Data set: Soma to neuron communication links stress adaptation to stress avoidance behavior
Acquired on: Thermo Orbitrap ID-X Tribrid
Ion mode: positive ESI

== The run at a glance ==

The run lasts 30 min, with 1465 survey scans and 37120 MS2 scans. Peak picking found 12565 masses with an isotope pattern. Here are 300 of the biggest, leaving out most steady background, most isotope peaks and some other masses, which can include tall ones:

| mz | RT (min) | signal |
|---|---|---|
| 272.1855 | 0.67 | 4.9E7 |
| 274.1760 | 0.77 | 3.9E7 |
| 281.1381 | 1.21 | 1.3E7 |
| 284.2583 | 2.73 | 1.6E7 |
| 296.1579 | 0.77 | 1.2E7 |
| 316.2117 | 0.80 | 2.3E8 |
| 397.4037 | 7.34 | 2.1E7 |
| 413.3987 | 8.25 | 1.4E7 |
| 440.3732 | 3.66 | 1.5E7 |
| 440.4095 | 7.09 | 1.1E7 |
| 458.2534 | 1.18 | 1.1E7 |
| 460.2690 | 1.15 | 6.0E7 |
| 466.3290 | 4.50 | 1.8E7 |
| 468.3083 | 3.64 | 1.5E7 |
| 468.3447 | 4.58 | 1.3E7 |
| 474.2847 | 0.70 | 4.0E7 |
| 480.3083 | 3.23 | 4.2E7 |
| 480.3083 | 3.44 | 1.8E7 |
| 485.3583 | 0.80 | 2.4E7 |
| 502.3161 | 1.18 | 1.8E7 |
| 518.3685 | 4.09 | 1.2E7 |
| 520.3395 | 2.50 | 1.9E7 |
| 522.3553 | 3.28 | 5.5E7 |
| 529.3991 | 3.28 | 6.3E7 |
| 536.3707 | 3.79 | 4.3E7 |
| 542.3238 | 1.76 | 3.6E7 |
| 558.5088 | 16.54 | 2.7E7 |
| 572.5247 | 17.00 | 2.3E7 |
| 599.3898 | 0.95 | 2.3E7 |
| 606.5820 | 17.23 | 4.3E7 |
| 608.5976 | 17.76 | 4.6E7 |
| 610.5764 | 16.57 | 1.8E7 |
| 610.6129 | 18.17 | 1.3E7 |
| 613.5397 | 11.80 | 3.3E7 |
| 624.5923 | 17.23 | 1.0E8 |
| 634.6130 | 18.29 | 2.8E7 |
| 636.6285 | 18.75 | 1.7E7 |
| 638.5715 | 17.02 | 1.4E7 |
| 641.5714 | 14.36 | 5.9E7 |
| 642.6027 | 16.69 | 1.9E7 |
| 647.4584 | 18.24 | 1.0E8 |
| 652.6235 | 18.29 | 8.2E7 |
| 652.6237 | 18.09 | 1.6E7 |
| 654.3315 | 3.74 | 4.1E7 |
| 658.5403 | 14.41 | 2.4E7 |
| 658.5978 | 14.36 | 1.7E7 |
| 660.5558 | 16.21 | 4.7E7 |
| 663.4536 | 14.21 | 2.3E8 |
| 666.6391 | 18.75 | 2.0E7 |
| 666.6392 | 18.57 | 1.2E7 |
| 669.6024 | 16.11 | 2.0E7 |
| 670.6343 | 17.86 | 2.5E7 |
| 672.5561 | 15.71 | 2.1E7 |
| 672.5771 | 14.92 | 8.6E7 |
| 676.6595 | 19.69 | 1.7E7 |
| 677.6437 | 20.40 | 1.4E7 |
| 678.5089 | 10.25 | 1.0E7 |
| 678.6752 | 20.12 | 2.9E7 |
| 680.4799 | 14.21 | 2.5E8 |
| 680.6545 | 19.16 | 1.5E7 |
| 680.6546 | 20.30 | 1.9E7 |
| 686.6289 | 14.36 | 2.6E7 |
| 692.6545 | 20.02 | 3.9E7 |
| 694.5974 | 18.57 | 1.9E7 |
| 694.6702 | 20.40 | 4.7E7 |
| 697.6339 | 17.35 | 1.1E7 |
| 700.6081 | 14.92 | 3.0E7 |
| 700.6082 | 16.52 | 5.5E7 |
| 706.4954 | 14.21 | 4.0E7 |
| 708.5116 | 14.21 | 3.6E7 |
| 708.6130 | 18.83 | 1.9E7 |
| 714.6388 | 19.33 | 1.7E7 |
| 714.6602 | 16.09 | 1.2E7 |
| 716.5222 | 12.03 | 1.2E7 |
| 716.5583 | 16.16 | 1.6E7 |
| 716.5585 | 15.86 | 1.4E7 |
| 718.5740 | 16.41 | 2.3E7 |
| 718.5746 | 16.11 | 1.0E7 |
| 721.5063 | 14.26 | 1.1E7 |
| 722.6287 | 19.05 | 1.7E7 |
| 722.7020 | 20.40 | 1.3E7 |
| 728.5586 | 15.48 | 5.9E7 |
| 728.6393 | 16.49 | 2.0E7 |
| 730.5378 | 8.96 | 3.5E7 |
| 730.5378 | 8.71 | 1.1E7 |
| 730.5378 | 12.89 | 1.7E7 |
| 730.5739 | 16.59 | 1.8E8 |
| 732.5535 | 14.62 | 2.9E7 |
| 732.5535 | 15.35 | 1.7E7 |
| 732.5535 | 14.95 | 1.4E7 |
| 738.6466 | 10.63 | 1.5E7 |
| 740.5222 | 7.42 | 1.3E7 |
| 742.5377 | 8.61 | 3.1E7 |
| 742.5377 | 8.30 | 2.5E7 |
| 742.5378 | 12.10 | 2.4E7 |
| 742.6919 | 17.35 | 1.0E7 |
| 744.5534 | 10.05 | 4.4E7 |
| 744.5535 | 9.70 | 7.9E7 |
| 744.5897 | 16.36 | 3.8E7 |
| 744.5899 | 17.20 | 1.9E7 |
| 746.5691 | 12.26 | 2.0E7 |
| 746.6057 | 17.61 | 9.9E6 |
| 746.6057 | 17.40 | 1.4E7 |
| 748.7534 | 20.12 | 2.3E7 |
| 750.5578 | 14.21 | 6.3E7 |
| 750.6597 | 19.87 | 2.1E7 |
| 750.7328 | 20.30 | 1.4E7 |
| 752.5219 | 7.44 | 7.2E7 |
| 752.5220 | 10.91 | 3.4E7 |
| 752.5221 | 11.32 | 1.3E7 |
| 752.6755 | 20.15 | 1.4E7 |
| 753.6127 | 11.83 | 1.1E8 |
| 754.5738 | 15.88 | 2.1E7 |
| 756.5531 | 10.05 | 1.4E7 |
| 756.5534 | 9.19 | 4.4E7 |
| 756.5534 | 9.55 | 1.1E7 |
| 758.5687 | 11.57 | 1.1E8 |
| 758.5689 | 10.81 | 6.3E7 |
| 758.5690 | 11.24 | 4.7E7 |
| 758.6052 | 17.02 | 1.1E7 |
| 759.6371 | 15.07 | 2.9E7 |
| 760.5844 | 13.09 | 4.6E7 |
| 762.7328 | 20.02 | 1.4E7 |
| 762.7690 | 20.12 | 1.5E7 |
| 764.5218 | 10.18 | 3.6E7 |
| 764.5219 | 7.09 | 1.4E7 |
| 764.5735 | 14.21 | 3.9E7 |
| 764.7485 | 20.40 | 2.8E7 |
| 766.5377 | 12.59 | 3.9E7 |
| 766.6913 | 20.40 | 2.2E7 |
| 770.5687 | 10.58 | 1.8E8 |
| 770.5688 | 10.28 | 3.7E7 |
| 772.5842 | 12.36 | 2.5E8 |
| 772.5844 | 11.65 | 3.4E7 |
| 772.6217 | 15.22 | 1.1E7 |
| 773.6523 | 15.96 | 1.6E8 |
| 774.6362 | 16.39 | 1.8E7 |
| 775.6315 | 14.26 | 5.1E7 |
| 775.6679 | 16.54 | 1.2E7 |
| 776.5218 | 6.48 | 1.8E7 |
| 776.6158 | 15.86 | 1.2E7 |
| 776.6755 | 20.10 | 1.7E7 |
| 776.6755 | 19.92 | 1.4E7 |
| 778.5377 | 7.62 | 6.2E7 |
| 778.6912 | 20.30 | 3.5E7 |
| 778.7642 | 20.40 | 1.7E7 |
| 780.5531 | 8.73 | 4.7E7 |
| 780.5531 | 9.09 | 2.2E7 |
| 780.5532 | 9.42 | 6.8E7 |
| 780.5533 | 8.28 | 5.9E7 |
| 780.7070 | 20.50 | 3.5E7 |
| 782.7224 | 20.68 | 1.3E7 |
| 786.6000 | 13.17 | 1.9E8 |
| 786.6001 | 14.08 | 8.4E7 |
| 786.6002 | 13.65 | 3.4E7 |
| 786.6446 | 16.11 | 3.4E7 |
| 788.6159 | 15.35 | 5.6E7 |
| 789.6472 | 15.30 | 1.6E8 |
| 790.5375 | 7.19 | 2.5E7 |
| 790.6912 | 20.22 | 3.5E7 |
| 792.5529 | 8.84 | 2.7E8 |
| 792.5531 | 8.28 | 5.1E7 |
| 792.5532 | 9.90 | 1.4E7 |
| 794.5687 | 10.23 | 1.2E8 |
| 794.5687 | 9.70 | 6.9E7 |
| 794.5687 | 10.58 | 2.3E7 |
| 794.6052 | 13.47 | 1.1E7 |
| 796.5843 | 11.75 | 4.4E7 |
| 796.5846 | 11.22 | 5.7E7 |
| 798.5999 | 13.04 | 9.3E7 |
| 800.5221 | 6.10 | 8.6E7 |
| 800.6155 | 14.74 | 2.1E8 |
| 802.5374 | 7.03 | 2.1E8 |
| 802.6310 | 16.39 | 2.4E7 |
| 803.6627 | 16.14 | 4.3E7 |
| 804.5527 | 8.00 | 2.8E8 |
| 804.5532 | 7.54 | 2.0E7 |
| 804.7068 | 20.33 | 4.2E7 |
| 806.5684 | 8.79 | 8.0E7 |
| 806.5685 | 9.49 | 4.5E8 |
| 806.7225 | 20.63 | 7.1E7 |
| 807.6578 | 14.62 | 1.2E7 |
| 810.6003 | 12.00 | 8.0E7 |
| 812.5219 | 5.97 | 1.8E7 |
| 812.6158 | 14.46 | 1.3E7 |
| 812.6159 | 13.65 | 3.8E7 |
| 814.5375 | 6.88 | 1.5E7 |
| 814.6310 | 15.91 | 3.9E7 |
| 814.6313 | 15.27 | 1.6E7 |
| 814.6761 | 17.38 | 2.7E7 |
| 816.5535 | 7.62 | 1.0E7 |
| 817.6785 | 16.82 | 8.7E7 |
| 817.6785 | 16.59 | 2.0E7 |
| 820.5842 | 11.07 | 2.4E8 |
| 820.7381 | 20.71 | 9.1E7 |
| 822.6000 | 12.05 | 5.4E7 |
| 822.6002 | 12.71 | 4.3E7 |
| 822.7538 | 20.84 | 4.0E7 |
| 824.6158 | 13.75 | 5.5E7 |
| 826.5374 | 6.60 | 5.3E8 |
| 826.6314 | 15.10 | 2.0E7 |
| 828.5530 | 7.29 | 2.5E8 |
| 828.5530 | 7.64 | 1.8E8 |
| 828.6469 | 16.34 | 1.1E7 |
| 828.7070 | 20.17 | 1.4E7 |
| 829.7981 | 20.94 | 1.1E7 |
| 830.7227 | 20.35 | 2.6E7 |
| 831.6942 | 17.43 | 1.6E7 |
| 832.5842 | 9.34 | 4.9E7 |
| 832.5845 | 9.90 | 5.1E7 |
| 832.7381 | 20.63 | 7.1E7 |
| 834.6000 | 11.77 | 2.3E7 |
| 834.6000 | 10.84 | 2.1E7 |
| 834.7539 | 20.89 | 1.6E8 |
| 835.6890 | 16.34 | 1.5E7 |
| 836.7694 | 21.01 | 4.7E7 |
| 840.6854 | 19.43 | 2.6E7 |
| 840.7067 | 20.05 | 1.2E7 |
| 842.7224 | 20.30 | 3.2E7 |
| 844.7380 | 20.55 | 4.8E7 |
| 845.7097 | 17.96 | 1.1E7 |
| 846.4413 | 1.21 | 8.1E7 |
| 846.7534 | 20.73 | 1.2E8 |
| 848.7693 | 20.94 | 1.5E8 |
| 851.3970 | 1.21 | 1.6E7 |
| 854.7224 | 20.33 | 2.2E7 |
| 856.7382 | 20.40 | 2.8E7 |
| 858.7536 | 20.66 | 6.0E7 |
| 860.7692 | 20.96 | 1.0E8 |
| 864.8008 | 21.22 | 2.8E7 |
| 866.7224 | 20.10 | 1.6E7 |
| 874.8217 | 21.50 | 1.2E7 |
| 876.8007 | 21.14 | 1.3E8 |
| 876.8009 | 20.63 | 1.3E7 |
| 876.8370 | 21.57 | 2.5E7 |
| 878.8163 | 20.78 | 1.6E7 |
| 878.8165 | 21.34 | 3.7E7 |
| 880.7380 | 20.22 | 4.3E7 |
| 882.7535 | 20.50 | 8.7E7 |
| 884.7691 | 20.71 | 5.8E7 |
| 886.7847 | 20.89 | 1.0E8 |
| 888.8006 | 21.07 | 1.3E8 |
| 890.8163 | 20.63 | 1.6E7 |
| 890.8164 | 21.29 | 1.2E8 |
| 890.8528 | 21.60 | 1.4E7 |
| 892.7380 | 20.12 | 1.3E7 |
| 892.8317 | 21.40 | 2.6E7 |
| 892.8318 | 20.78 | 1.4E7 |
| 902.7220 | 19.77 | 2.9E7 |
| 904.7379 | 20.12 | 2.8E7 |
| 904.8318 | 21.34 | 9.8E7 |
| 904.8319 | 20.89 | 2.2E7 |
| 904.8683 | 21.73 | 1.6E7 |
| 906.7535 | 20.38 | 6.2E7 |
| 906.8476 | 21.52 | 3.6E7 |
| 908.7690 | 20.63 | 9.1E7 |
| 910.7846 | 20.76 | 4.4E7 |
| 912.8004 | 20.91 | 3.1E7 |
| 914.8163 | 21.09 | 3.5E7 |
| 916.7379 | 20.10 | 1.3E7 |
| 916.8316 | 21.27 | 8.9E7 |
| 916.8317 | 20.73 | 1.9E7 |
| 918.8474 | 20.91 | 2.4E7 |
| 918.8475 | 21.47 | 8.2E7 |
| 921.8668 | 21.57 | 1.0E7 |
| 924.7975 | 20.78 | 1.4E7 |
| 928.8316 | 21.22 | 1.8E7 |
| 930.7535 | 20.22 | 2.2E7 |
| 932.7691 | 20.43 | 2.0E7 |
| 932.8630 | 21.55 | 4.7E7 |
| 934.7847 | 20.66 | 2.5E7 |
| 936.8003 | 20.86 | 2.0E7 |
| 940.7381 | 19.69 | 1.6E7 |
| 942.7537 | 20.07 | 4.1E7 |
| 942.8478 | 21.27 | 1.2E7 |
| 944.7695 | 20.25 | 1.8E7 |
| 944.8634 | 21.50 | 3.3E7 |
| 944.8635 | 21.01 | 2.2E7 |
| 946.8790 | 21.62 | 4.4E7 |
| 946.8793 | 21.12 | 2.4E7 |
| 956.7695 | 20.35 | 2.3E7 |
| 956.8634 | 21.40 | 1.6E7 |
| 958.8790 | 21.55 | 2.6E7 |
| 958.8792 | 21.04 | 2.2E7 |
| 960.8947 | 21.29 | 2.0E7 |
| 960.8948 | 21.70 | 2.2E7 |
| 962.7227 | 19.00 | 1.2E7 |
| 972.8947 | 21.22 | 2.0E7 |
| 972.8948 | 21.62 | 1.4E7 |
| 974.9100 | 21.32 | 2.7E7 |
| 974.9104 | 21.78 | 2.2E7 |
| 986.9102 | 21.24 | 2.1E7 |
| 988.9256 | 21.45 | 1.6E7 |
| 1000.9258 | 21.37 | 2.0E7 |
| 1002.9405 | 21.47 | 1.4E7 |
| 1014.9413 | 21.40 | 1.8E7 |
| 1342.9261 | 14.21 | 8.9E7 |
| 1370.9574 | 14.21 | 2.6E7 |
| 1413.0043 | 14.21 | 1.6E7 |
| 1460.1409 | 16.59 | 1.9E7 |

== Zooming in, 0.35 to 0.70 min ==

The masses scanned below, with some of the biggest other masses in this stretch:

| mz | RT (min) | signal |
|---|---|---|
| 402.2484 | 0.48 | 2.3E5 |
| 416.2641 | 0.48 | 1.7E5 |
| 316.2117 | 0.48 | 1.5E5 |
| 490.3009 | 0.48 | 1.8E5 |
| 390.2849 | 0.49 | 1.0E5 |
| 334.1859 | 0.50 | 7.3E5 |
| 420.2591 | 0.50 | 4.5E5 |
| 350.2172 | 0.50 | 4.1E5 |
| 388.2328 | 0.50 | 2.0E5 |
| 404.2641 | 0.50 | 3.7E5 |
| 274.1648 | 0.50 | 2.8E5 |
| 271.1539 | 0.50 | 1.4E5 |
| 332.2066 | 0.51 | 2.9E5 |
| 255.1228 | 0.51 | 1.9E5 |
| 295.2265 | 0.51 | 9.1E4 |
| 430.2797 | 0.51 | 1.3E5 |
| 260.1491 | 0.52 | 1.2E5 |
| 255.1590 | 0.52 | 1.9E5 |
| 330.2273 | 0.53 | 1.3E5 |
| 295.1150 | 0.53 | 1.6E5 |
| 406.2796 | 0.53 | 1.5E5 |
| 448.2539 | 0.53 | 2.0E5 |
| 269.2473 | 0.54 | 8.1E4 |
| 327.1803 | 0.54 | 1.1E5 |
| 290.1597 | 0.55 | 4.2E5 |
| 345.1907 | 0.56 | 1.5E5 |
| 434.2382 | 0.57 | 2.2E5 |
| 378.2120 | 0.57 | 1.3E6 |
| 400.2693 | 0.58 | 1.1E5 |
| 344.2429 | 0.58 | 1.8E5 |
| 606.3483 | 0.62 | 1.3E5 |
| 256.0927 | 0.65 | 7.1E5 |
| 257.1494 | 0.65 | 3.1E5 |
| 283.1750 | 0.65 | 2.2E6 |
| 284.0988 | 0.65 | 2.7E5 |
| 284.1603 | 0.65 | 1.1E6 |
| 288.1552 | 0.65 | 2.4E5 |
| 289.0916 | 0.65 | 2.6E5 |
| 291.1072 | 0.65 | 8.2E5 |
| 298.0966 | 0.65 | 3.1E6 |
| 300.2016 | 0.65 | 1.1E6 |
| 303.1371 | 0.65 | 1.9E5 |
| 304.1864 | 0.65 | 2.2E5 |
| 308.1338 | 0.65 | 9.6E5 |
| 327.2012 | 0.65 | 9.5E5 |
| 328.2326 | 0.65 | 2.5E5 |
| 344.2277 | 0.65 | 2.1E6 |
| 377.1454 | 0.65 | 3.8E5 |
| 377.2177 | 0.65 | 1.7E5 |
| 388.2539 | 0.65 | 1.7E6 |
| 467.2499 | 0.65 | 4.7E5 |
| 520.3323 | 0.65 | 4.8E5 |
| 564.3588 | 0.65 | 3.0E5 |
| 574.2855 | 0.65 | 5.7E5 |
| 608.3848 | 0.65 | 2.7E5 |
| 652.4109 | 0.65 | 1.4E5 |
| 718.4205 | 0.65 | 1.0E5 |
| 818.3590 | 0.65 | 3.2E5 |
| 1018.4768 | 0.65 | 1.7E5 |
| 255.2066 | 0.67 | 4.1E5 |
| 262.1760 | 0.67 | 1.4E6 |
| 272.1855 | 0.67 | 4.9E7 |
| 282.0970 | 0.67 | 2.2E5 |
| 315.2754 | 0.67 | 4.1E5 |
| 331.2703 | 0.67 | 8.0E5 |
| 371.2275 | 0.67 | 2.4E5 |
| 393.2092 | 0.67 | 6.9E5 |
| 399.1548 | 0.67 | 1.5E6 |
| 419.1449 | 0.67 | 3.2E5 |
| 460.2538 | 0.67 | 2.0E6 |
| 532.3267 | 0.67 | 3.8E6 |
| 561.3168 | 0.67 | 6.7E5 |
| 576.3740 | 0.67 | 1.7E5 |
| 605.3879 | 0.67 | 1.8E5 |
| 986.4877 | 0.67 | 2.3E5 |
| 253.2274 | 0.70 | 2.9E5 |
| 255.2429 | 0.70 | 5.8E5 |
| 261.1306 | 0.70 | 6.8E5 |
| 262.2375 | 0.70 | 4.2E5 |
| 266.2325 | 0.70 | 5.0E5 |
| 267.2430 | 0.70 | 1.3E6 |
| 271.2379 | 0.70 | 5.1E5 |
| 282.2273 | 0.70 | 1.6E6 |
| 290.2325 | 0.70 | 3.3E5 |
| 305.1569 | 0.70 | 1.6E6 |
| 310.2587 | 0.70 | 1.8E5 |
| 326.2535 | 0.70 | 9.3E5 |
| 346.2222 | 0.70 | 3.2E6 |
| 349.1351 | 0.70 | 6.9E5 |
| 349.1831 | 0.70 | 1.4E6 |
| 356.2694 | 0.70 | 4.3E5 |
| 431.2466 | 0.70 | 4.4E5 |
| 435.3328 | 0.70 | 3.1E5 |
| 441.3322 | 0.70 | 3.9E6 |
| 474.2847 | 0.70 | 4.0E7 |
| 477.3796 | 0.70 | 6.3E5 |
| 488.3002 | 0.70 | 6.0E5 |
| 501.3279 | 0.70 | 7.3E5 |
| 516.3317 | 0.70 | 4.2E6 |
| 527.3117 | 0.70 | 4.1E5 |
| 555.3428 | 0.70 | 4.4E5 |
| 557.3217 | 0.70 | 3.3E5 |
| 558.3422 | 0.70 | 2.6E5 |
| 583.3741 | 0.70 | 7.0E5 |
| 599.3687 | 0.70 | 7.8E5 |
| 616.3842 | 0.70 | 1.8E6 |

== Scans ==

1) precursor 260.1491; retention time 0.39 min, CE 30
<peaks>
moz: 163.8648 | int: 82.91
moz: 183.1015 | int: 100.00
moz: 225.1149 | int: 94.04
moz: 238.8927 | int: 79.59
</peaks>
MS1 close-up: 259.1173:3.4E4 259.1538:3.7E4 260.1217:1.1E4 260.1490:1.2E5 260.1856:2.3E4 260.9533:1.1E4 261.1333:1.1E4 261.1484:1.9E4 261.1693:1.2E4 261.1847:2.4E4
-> The ion is C12H22NO5+.

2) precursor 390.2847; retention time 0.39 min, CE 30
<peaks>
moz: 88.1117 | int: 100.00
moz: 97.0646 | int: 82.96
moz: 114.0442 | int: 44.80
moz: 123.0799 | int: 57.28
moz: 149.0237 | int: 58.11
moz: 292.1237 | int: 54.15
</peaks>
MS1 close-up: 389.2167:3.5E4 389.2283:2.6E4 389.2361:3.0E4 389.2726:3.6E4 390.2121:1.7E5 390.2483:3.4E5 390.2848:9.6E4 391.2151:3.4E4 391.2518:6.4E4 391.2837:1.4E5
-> Ion formula probably C20H40NO6+. (p = 0.62) The spectrum may be mixed.
Peak assignments: 88.1117 C5H14N+; 97.0646 C6H9O+; 123.0799 C8H11O+; 149.0237 C8H5O3+

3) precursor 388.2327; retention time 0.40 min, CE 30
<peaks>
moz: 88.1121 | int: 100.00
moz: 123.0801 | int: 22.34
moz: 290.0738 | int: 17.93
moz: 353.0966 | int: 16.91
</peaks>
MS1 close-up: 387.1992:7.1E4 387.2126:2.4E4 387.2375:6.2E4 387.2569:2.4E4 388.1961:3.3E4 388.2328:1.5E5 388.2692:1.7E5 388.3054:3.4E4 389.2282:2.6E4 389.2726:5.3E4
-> Ion formula probably C19H34NO7+. A better scan would help confirm this. (p = 0.83) The spectrum may be mixed.
Peak assignments: 88.1121 C5H14N+; 123.0801 C8H11O+

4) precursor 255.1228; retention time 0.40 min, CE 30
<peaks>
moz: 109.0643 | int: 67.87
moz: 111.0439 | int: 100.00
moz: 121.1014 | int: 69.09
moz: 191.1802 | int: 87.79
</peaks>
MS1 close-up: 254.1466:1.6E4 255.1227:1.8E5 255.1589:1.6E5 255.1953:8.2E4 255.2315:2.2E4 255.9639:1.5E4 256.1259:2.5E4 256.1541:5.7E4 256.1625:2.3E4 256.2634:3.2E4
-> Ion formula probably C13H19O5+. (p = 0.51) The spectrum may be mixed.
Peak assignments: 109.0643 C7H9O+; 111.0439 C6H7O2+; 121.1014 C9H13+

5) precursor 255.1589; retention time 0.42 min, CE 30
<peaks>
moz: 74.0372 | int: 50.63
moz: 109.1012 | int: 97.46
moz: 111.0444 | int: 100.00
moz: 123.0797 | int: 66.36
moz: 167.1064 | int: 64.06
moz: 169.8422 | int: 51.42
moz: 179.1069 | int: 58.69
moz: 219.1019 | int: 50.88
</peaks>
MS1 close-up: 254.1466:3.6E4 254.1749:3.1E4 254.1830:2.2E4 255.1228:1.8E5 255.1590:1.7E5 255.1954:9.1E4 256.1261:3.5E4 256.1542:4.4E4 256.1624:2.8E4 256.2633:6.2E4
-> Ion formula probably C14H23O4+. (p = 0.68) The spectrum may be mixed.
Peak assignments: 109.1012 C8H13+; 111.0444 C6H7O2+; 123.0797 C8H11O+; 167.1064 C10H15O2+ (C4H8O2 lost); 179.1069 C11H15O2+ (C3H8O2 lost)

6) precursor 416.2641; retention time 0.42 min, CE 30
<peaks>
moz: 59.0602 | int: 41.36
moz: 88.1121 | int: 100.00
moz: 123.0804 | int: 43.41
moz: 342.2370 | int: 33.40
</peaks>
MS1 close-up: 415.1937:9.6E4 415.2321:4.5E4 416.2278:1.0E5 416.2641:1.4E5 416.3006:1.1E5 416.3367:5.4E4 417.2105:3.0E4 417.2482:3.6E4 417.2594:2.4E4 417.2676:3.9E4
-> Ion formula probably C21H38NO7+. This ion alone may not settle the call. (p = 0.76) The spectrum may be mixed.
Peak assignments: 88.1121 C5H14N+; 123.0804 C8H11O+

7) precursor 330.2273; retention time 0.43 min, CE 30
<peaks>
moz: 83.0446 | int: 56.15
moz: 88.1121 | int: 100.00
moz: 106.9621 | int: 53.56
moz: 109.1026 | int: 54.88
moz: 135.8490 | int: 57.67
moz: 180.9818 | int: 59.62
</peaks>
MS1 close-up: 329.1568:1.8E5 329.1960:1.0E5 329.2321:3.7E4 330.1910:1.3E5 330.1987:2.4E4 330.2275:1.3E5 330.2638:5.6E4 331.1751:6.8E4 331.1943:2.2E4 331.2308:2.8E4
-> Ion formula probably C17H32NO5+. Some main peaks are unassigned, so the spectrum may be mixed. The spectrum may be mixed.

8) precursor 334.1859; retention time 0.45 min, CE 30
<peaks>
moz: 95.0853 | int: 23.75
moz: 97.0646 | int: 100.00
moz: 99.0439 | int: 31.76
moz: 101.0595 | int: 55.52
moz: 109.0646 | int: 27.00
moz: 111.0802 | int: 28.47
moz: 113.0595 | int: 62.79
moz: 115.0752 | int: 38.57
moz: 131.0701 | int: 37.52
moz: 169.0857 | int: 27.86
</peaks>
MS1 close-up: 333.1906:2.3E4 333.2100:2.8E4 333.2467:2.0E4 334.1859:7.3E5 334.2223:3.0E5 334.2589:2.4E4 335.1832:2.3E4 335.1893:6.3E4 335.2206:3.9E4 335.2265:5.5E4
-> The ion is C15H28NO7+. (p = 0.98).
Peak assignments: 95.0853 C7H11+; 97.0646 C6H9O+; 99.0439 C5H7O2+; 101.0595 C5H9O2+; 109.0646 C7H9O+; 111.0802 C7H11O+; 113.0595 C6H9O2+; 115.0752 C6H11O2+; 131.0701 C6H11O3+; 169.0857 C9H13O3+

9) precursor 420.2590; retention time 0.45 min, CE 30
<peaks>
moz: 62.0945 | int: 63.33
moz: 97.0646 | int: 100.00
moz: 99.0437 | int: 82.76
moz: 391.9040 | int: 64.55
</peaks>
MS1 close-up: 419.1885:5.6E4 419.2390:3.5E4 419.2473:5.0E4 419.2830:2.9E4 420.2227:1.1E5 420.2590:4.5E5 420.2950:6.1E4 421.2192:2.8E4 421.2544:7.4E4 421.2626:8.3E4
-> Ion formula probably C20H38NO8+. (p = 0.71).
Peak assignments: 97.0646 C6H9O+; 99.0437 C5H7O2+

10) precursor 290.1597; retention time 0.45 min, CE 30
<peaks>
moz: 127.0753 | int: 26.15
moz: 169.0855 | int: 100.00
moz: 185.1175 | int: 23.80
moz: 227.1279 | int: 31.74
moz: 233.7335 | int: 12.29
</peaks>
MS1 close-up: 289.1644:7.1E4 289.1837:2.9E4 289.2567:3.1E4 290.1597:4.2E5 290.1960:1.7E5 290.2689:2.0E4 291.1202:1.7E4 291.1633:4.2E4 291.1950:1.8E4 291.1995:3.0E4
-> C13H24NO6+; most likely C13H20O6 as [M+NH4]+. No structure assigned. (p = 0.93).
Peak assignments: 127.0753 C7H11O2+; 169.0855 C9H13O3+; 185.1175 C10H17O3+; 227.1279 C12H19O4+ (CH5NO2 lost)

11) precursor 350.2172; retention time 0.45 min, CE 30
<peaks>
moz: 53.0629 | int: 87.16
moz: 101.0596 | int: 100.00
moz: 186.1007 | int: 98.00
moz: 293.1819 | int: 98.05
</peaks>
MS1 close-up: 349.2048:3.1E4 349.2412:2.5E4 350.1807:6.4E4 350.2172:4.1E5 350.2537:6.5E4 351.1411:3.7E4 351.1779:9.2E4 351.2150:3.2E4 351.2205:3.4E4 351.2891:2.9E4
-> The ion is C16H32NO7+. A better scan would help confirm this. (p = 0.98).
Peak assignments: 101.0596 C5H9O2+

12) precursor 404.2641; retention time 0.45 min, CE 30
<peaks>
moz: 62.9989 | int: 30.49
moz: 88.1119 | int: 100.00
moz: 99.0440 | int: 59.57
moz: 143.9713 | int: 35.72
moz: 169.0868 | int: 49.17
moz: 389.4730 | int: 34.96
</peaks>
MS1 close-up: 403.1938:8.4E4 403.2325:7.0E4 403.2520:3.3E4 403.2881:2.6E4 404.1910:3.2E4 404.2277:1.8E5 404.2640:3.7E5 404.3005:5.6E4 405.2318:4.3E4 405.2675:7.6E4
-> Ion formula probably C20H38NO7+. A better scan would help confirm this. (p = 0.88).
Peak assignments: 88.1119 C5H14N+; 99.0440 C5H7O2+

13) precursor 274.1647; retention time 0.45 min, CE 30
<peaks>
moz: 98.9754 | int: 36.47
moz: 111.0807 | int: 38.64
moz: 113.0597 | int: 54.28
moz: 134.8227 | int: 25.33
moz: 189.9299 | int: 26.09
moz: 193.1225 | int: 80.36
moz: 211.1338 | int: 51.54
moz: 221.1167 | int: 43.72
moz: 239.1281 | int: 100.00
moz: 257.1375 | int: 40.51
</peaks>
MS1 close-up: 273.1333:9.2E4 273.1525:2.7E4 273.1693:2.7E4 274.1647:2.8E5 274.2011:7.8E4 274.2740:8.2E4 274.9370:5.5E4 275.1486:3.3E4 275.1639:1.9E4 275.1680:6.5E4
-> C13H24NO5+; most likely C13H20O5 as [M+NH4]+. No structure assigned. (p = 0.96).
Peak assignments: 111.0807 C7H11O+; 113.0597 C6H9O2+; 193.1225 C12H17O2+; 221.1167 C13H17O3+ (2 H2O + NH3 lost); 239.1281 C13H19O4+ (H2O + NH3 lost); 257.1375 C13H21O5+ (NH3 lost)

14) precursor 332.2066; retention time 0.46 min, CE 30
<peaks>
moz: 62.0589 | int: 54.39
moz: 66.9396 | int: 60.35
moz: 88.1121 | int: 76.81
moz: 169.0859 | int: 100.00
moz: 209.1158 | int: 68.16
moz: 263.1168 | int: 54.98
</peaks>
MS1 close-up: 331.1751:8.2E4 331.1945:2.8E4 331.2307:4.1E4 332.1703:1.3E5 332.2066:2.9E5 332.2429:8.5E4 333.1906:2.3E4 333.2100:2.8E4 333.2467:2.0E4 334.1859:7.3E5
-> Ion formula probably C16H30NO6+. A better scan would help confirm this.

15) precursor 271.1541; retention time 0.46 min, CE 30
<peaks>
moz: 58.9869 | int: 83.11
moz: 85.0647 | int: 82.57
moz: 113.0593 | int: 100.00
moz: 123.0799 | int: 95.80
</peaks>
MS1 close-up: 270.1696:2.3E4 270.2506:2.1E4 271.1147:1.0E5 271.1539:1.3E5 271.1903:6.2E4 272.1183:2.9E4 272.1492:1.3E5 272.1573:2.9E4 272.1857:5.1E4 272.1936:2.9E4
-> The ion is C14H23O5+. This ion alone may not settle the call. (p = 0.91).
Peak assignments: 85.0647 C5H9O+; 113.0593 C6H9O2+; 123.0799 C8H11O+

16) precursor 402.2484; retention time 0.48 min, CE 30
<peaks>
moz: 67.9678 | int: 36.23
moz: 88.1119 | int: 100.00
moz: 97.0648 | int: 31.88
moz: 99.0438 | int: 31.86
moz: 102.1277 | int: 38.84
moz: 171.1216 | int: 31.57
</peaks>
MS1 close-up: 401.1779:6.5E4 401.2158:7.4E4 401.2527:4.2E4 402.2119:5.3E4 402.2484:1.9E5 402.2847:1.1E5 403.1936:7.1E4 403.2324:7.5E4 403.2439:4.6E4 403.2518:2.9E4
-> Ion formula probably C20H36NO7+. This ion alone may not settle the call. (p = 0.79) The spectrum may be mixed.
Peak assignments: 88.1119 C5H14N+; 97.0648 C6H9O+; 99.0438 C5H7O2+; 102.1277 C6H16N+

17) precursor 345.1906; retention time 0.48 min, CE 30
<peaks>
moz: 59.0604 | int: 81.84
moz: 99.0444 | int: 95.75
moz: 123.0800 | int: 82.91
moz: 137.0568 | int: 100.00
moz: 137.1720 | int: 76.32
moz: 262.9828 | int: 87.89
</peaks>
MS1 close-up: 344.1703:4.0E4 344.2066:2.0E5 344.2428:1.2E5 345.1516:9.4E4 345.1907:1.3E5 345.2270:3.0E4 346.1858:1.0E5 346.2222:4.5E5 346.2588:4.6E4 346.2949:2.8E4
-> Ion formula probably C17H29O7+. This ion alone may not settle the call. Some main peaks are unassigned, so the spectrum may be mixed. The spectrum may be mixed.

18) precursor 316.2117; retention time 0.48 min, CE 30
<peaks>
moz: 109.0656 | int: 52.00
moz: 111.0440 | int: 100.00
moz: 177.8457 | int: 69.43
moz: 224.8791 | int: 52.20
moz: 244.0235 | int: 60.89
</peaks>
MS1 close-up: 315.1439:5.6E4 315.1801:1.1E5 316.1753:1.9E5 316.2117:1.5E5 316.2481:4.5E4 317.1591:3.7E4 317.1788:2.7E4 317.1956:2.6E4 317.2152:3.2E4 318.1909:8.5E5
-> Ion formula probably C16H30NO5+. Some main peaks are unassigned, so the spectrum may be mixed. The spectrum may be mixed.

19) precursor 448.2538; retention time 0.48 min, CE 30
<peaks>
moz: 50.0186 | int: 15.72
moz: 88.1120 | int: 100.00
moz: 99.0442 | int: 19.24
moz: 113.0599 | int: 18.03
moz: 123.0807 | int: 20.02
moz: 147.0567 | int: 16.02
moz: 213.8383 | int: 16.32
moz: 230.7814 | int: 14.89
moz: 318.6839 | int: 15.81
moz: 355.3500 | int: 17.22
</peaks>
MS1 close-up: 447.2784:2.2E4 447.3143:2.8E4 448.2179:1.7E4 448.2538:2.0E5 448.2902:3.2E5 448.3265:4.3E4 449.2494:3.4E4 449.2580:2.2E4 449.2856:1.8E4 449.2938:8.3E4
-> Ion formula probably C21H38NO9+. This ion alone may not settle the call. (p = 0.77) The spectrum may be mixed.
Peak assignments: 88.1120 C5H14N+; 99.0442 C5H7O2+; 113.0599 C6H9O2+; 123.0807 C8H11O+

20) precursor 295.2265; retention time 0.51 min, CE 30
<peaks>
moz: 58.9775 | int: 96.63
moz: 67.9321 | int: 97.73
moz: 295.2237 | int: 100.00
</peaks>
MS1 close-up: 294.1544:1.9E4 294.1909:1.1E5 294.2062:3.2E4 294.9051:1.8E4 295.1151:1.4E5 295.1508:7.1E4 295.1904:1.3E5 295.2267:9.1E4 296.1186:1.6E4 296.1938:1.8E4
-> Ion formula probably C18H31O3+. A better scan would help confirm this. The spectrum may be mixed.

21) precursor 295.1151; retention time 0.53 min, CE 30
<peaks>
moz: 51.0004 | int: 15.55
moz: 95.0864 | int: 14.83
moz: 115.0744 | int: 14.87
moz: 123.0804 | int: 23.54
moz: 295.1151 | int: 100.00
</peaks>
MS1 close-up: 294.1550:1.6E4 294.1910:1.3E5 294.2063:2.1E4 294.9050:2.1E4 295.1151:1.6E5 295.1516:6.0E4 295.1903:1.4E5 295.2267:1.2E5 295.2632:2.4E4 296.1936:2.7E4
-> C13H20NaO6+; most likely C13H20O6 as [M+Na]+. No structure assigned. This ion alone may not settle the call. (p = 0.86) The spectrum may be mixed.
Peak assignments: 115.0744 C6H11O2+; 123.0804 C8H11O+; 295.1151 C13H20NaO6+ (precursor)

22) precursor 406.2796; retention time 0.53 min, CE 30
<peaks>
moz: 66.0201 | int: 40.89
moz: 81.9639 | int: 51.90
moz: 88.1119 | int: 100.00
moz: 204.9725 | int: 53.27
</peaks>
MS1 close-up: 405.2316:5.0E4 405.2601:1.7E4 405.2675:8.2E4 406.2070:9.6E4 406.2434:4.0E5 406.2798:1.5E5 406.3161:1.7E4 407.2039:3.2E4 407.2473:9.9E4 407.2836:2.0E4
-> Ion formula probably C20H40NO7+. A better scan would help confirm this. Some main peaks are unassigned, so the spectrum may be mixed. The spectrum may be mixed.

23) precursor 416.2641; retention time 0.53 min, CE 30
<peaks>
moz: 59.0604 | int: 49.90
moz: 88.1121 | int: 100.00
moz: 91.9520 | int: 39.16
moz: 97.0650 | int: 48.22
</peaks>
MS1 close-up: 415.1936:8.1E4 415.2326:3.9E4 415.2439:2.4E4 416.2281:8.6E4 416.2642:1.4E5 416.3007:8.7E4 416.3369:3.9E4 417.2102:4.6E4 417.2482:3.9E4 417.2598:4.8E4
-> Ion formula probably C21H38NO7+. This ion alone may not settle the call. (p = 0.74) The spectrum may be mixed.
Peak assignments: 88.1121 C5H14N+; 97.0650 C6H9O+

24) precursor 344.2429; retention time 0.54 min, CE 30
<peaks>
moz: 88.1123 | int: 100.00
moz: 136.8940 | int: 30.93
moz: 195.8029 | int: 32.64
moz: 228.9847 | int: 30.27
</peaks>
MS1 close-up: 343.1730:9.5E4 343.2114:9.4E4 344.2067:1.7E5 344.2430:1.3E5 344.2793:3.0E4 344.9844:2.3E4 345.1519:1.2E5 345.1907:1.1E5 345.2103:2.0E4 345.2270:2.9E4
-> Ion formula probably C18H34NO5+. (p = 0.89) The spectrum may be mixed.
Peak assignments: 88.1123 C5H14N+

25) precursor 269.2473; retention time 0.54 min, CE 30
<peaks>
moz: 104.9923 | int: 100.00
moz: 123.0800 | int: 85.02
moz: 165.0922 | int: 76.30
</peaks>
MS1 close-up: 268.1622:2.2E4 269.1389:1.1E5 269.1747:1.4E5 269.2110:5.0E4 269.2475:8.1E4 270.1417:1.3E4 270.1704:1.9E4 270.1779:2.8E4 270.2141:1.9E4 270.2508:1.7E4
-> Ion formula probably C17H33O2+. A better scan would help confirm this. The spectrum may be mixed.

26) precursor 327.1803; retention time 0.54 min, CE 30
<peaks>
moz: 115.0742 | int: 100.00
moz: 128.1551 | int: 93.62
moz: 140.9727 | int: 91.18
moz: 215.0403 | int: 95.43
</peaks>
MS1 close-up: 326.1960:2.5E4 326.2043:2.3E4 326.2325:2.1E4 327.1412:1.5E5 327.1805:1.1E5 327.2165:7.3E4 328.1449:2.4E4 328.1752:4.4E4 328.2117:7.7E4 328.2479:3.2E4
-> Ion formula probably C17H27O6+. A better scan would help confirm this. (p = 0.83) The spectrum may be mixed.
Peak assignments: 115.0742 C6H11O2+

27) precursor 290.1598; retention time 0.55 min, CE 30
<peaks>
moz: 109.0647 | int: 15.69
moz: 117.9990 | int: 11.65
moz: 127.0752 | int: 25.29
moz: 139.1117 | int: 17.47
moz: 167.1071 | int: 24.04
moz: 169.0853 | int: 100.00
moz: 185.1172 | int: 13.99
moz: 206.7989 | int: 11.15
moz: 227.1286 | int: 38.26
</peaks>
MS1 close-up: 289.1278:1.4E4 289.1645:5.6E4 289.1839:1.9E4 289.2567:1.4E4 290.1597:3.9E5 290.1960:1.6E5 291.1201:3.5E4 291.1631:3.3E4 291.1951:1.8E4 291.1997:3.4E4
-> C13H24NO6+; most likely C13H20O6 as [M+NH4]+. No structure assigned. (p = 0.88).
Structure candidates for C13H20O6 [M+NH4]+, most likely first: 0.05 6,8-dioxotridecanedioic acid, O=C(O)CCCCC(=O)CC(=O)CCCCC(=O)O; 0.03 CCC1CC(=O)OC(C)CC(=O)OC(C)CC(=O)O1; 0.03 CC(C)(CC(=O)CC(=O)CC(C)(C)C(=O)O)C(=O)O (in silico); 0.89 not listed
Peak assignments: 109.0647 C7H9O+; 127.0752 C7H11O2+; 139.1117 C9H15O+; 167.1071 C10H15O2+; 169.0853 C9H13O3+; 185.1172 C10H17O3+

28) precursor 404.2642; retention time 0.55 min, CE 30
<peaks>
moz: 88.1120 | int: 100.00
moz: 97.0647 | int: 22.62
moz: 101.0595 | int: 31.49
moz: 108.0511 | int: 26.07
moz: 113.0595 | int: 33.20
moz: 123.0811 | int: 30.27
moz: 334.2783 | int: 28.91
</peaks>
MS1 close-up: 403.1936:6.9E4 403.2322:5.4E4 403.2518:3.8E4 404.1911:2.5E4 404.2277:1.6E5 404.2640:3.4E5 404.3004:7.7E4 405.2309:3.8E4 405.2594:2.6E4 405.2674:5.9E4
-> Ion formula probably C20H38NO7+. A better scan would help confirm this. (p = 0.84).
Peak assignments: 88.1120 C5H14N+; 97.0647 C6H9O+; 101.0595 C5H9O2+; 113.0595 C6H9O2+; 123.0811 C8H11O+

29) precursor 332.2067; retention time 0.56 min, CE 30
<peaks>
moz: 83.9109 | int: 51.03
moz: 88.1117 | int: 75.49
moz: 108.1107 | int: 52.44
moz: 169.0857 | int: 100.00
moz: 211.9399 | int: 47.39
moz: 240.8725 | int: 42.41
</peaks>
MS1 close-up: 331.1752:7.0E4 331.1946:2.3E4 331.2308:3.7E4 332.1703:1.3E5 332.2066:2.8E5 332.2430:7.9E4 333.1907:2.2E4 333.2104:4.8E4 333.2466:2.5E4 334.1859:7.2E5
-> Ion formula probably C16H30NO6+. Some main peaks are unassigned, so the spectrum may be mixed.

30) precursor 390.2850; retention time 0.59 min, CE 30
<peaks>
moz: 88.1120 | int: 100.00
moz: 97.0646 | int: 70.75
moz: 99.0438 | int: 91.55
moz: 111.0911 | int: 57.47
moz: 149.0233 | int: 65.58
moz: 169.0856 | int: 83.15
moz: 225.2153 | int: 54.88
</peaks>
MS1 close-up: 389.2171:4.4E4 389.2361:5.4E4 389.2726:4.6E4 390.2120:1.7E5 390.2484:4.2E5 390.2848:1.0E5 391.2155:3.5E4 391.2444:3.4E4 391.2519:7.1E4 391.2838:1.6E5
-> Ion formula probably C20H40NO6+. (p = 0.55) The spectrum may be mixed.
Peak assignments: 88.1120 C5H14N+; 97.0646 C6H9O+; 99.0438 C5H7O2+; 149.0233 C8H5O3+; 169.0856 C9H13O3+

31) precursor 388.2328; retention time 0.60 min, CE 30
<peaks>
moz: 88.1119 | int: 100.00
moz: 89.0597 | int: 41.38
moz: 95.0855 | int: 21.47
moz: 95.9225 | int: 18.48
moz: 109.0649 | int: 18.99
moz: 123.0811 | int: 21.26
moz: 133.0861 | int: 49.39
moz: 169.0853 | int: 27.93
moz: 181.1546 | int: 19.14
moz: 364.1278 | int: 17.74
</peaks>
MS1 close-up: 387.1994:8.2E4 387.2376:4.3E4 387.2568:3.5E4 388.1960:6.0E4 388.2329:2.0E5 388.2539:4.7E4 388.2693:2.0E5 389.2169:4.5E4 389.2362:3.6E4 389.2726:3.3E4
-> Ion formula probably C19H34NO7+. A better scan would help confirm this. (p = 0.84) The spectrum may be mixed.
Peak assignments: 88.1119 C5H14N+; 89.0597 C4H9O2+; 95.0855 C7H11+; 109.0649 C7H9O+; 123.0811 C8H11O+; 133.0861 C6H13O3+; 169.0853 C9H13O3+

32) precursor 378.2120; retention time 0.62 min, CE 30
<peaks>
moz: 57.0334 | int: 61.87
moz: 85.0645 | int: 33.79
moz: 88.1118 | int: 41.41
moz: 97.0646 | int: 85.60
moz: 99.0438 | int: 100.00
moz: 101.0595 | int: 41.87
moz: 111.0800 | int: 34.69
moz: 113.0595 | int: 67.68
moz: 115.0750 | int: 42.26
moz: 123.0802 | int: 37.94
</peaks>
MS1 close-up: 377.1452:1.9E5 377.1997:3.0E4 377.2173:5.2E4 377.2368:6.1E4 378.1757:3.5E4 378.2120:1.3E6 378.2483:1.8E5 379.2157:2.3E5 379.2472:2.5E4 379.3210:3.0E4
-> The ion is C17H32NO8+. (p = 0.91).
Peak assignments: 57.0334 C3H5O+; 85.0645 C5H9O+; 97.0646 C6H9O+; 99.0438 C5H7O2+; 101.0595 C5H9O2+; 111.0800 C7H11O+; 113.0595 C6H9O2+; 115.0750 C6H11O2+; 123.0802 C8H11O+

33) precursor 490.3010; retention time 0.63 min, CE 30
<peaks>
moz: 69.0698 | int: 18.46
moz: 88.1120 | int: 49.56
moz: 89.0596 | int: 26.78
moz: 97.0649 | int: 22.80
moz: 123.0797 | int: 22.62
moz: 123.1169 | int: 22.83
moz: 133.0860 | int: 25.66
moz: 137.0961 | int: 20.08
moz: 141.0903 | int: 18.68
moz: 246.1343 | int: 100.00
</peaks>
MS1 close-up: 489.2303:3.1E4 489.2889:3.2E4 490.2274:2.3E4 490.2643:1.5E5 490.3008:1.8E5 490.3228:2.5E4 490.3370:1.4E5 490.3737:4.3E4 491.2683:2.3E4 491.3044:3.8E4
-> Low-mass fragments fit 141.0903 C8H13O2+, 137.0961 C9H13O+, 133.0860 C6H13O3+, 123.1169 C9H15+, 123.0797 C8H11O+, 97.0649 C6H9O+, 89.0596 C4H9O2+, 88.1120 C5H14N+, 69.0698 C5H9+. Often a marker: 133.0860 (polyethylene glycol unit), 89.0596 (polyethylene glycol unit); isomers are possible. The spectrum may be mixed.

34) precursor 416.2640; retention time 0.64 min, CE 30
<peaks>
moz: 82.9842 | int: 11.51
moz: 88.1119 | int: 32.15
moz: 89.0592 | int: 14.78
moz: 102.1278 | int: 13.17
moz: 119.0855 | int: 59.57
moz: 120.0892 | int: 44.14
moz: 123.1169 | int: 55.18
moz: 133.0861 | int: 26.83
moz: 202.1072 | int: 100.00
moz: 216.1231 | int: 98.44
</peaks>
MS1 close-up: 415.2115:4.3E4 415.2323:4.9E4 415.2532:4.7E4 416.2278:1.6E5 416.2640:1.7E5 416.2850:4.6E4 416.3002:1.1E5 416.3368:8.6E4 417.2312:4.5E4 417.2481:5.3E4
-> Candidate ion formulas, none certain: C21H38NO7+ 0.89. Under C21H38NO7+: peaks explained: 216.1231 C10H18NO4+, 202.1072 C9H16NO4+, 133.0861 C6H13O3+, 123.1169 C9H15+, 119.0855 C9H11+, 89.0592 C4H9O2+. The spectrum may be mixed.

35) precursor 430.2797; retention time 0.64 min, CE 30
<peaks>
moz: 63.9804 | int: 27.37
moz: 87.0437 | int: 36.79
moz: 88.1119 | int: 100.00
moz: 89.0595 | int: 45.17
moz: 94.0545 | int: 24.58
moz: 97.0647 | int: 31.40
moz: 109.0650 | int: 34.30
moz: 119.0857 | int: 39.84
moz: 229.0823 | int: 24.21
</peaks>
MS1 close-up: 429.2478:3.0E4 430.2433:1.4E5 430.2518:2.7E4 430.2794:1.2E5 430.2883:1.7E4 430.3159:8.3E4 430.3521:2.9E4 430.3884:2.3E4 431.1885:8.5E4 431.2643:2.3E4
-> Candidate ion formulas, none certain: C22H40NO7+ 0.75. Under C22H40NO7+: assigned product ions: 119.0857 C9H11+, 109.0650 C7H9O+, 97.0647 C6H9O+, 89.0595 C4H9O2+, 87.0437 C4H7O2+. The spectrum may be mixed.

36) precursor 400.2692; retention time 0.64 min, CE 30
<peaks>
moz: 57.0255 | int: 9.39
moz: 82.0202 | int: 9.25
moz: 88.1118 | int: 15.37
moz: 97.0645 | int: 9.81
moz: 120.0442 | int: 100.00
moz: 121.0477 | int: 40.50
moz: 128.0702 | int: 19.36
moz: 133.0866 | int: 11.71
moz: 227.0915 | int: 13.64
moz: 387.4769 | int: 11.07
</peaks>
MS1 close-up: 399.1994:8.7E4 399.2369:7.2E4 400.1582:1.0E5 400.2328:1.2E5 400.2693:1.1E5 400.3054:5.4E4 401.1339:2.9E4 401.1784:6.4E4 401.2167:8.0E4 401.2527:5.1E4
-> Ion formula probably C21H38NO6+. A better scan would help confirm this. (p = 0.83) The spectrum may be mixed.
Peak assignments: 88.1118 C5H14N+; 97.0645 C6H9O+; 120.0442 C7H6NO+; 128.0702 C6H10NO2+; 227.0915 C11H15O5+

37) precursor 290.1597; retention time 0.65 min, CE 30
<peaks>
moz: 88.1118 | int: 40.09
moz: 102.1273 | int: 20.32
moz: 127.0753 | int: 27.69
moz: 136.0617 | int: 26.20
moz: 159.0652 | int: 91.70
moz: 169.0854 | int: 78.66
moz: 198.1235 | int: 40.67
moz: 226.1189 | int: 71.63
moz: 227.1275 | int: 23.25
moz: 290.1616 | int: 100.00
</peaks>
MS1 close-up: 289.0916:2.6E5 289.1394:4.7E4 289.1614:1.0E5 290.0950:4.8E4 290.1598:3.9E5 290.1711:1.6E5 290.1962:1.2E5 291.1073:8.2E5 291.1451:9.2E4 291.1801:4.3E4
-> Candidate ion formulas, none certain: C13H24NO6+ 0.83. Top candidate: [M+H]+ of C13H23NO6. Under C13H24NO6+: peaks explained: 227.1275 C12H19O4+, 169.0854 C9H13O3+, 159.0652 C7H11O4+, 127.0753 C7H11O2+, 102.1273 C6H16N+, 88.1118 C5H14N+.

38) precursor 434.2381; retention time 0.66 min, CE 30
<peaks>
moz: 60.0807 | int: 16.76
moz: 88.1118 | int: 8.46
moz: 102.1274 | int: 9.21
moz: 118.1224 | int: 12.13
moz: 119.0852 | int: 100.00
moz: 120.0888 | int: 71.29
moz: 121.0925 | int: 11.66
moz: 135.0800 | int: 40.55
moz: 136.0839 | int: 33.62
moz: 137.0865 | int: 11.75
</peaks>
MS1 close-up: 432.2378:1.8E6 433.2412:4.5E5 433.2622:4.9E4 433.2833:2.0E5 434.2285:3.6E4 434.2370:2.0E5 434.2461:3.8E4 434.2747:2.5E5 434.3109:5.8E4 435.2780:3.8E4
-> Low-mass fragments fit 135.0800 C9H11O+, 119.0852 C9H11+, 118.1224 C6H16NO+, 102.1274 C6H16N+, 88.1118 C5H14N+, 60.0807 C3H10N+. The spectrum may be mixed.

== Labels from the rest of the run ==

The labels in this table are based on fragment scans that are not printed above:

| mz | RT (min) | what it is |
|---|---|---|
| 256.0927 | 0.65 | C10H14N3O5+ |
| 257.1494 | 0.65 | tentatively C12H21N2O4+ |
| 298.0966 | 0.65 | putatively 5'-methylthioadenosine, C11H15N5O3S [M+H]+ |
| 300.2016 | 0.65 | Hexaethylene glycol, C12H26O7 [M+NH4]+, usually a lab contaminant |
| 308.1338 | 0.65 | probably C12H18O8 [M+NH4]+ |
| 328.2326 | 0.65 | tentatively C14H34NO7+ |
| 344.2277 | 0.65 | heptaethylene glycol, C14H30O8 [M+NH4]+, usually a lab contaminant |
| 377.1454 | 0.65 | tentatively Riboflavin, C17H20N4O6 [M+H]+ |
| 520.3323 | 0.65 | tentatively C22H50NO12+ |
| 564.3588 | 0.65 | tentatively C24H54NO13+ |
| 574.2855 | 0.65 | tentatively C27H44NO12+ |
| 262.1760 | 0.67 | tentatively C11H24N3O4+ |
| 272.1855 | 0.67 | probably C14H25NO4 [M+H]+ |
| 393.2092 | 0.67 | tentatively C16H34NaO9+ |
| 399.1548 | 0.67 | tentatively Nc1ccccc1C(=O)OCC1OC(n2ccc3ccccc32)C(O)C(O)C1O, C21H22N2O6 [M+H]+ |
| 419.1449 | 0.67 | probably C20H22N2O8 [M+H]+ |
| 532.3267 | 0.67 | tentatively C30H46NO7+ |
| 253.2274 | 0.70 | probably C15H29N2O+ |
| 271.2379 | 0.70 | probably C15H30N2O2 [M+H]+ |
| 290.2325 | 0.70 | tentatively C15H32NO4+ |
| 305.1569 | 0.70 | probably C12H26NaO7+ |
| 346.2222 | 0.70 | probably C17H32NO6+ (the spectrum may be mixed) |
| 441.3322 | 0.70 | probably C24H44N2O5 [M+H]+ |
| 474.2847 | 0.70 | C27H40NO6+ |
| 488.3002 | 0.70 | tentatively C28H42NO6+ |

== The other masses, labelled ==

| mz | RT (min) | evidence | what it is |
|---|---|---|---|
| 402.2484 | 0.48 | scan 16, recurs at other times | tentatively C20H36NO7+ (the spectrum may be mixed) (perhaps background, or a peak's tail) |
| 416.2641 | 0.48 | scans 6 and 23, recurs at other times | tentatively C21H38NO7+ (the spectrum may be mixed) (perhaps background, or a peak's tail) |
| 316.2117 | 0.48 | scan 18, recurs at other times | tentatively C16H30NO5+ (the spectrum may be mixed) (perhaps background, or a peak's tail) |
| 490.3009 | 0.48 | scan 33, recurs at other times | unlabelled (perhaps background, or a peak's tail) |
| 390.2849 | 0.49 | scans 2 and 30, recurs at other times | tentatively C20H40NO6+ (the spectrum may be mixed) (perhaps background, or a peak's tail) |
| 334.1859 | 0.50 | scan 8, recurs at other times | C15H28NO7+ (perhaps background, or a peak's tail) |
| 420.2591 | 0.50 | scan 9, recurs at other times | tentatively C20H38NO8+ (perhaps background, or a peak's tail) |
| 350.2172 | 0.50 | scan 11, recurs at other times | probably C16H32NO7+ (perhaps background, or a peak's tail) |
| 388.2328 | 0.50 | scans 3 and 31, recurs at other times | tentatively C19H34NO7+ (the spectrum may be mixed) (perhaps background, or a peak's tail) |
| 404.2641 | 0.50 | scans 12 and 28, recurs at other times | tentatively C20H38NO7+ (perhaps background, or a peak's tail) |
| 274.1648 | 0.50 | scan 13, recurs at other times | probably C13H20O5 [M+NH4]+ (perhaps background, or a peak's tail) |
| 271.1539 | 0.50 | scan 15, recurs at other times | probably C14H23O5+ (perhaps background, or a peak's tail) |
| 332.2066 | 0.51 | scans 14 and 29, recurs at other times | tentatively C16H30NO6+ (perhaps background, or a peak's tail) |
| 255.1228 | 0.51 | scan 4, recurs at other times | tentatively C13H19O5+ (the spectrum may be mixed) (perhaps background, or a peak's tail) |
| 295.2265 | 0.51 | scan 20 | tentatively C18H31O3+ (the spectrum may be mixed) |
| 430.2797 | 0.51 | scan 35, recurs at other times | unlabelled (perhaps background, or a peak's tail) |
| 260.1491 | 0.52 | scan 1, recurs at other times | probably C12H22NO5+ (perhaps background, or a peak's tail) |
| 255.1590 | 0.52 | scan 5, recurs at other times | tentatively C14H23O4+ (the spectrum may be mixed) (perhaps background, or a peak's tail) |
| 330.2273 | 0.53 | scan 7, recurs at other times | tentatively C17H32NO5+ (the spectrum may be mixed) (perhaps background, or a peak's tail) |
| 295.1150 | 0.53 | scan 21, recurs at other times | probably C13H20O6 [M+Na]+ (the spectrum may be mixed) (perhaps background, or a peak's tail) |
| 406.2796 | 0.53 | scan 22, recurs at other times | tentatively C20H40NO7+ (the spectrum may be mixed) (perhaps background, or a peak's tail) |
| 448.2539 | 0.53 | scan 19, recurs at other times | tentatively C21H38NO9+ (the spectrum may be mixed) (perhaps background, or a peak's tail) |
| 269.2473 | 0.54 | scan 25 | tentatively C17H33O2+ (the spectrum may be mixed) |
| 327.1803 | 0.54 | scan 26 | tentatively C17H27O6+ (the spectrum may be mixed) |
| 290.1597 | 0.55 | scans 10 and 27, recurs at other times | probably C13H20O6 [M+NH4]+ (perhaps background, or a peak's tail) |
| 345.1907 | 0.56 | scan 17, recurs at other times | tentatively C17H29O7+ (the spectrum may be mixed) (perhaps background, or a peak's tail) |
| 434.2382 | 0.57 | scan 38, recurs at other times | unlabelled (perhaps background, or a peak's tail) |
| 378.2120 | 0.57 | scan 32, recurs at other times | C17H32NO8+ (perhaps background, or a peak's tail) |
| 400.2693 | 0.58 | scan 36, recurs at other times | tentatively C21H38NO6+ (the spectrum may be mixed) (perhaps background, or a peak's tail) |
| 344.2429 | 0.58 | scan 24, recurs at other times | tentatively C18H34NO5+ (the spectrum may be mixed) (perhaps background, or a peak's tail) |
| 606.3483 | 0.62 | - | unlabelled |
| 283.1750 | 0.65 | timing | probably [M+H]+ of the molecule that gives 300.2016 (Hexaethylene glycol), usually a lab contaminant |
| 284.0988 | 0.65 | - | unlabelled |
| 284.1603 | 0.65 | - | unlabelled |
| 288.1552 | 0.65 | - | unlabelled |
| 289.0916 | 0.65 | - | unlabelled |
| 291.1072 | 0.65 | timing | probably [M+H]+ of the molecule that gives 308.1338 (C12H18O8) |
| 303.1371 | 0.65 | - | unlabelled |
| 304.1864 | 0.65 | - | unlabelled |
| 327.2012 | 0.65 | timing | probably [M+H]+ of the molecule that gives 344.2277 (heptaethylene glycol), usually a lab contaminant |
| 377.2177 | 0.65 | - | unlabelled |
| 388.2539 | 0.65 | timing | probably [M+NH4]+ of the molecule that gives 393.2092 (tentatively C16H34O9) |
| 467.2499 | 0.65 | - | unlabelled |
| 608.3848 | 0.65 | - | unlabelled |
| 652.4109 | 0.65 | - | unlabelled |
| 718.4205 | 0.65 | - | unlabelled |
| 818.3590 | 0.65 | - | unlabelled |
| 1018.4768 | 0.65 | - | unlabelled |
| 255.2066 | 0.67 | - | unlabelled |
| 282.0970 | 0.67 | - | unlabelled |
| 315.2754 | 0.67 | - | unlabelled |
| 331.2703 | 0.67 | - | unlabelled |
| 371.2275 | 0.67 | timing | probably [M+H]+ of the molecule that gives 393.2092 (tentatively C16H34O9) |
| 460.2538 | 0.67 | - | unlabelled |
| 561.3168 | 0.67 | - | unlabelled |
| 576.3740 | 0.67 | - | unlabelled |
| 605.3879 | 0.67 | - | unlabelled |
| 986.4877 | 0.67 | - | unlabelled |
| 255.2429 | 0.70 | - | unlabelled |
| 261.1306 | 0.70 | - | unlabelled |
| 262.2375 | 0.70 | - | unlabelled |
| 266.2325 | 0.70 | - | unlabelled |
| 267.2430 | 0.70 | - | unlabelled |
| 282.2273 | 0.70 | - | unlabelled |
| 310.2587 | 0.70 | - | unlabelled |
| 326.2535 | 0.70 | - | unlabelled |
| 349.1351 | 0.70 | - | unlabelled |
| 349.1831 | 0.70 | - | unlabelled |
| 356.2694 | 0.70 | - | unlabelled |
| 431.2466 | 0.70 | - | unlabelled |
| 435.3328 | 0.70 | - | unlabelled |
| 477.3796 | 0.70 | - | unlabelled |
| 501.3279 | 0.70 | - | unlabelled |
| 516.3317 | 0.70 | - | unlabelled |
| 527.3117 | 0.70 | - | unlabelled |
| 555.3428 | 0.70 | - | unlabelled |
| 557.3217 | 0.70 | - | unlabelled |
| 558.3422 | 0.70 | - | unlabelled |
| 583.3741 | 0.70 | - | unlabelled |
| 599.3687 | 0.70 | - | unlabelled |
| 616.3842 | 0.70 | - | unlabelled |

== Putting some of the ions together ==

- At 0.65 min, 2 masses probably come from one molecule, heptaethylene glycol (C14H30O8), usually a lab contaminant: 344.2277 [M+NH4]+ and 327.2012 [M+H]+.
- At 0.65 min, 2 masses probably come from one molecule, Hexaethylene glycol (C12H26O7), usually a lab contaminant: 300.2016 [M+NH4]+ and 283.1750 [M+H]+.
- At 0.65 min, 2 masses probably come from one molecule, C12H18O8: 308.1338 [M+NH4]+ and 291.1072 [M+H]+.
- At 0.67 min, 3 masses probably come from one molecule, C16H34O9: 393.2092 [M+Na]+, 371.2275 [M+H]+ and 388.2539 [M+NH4]+.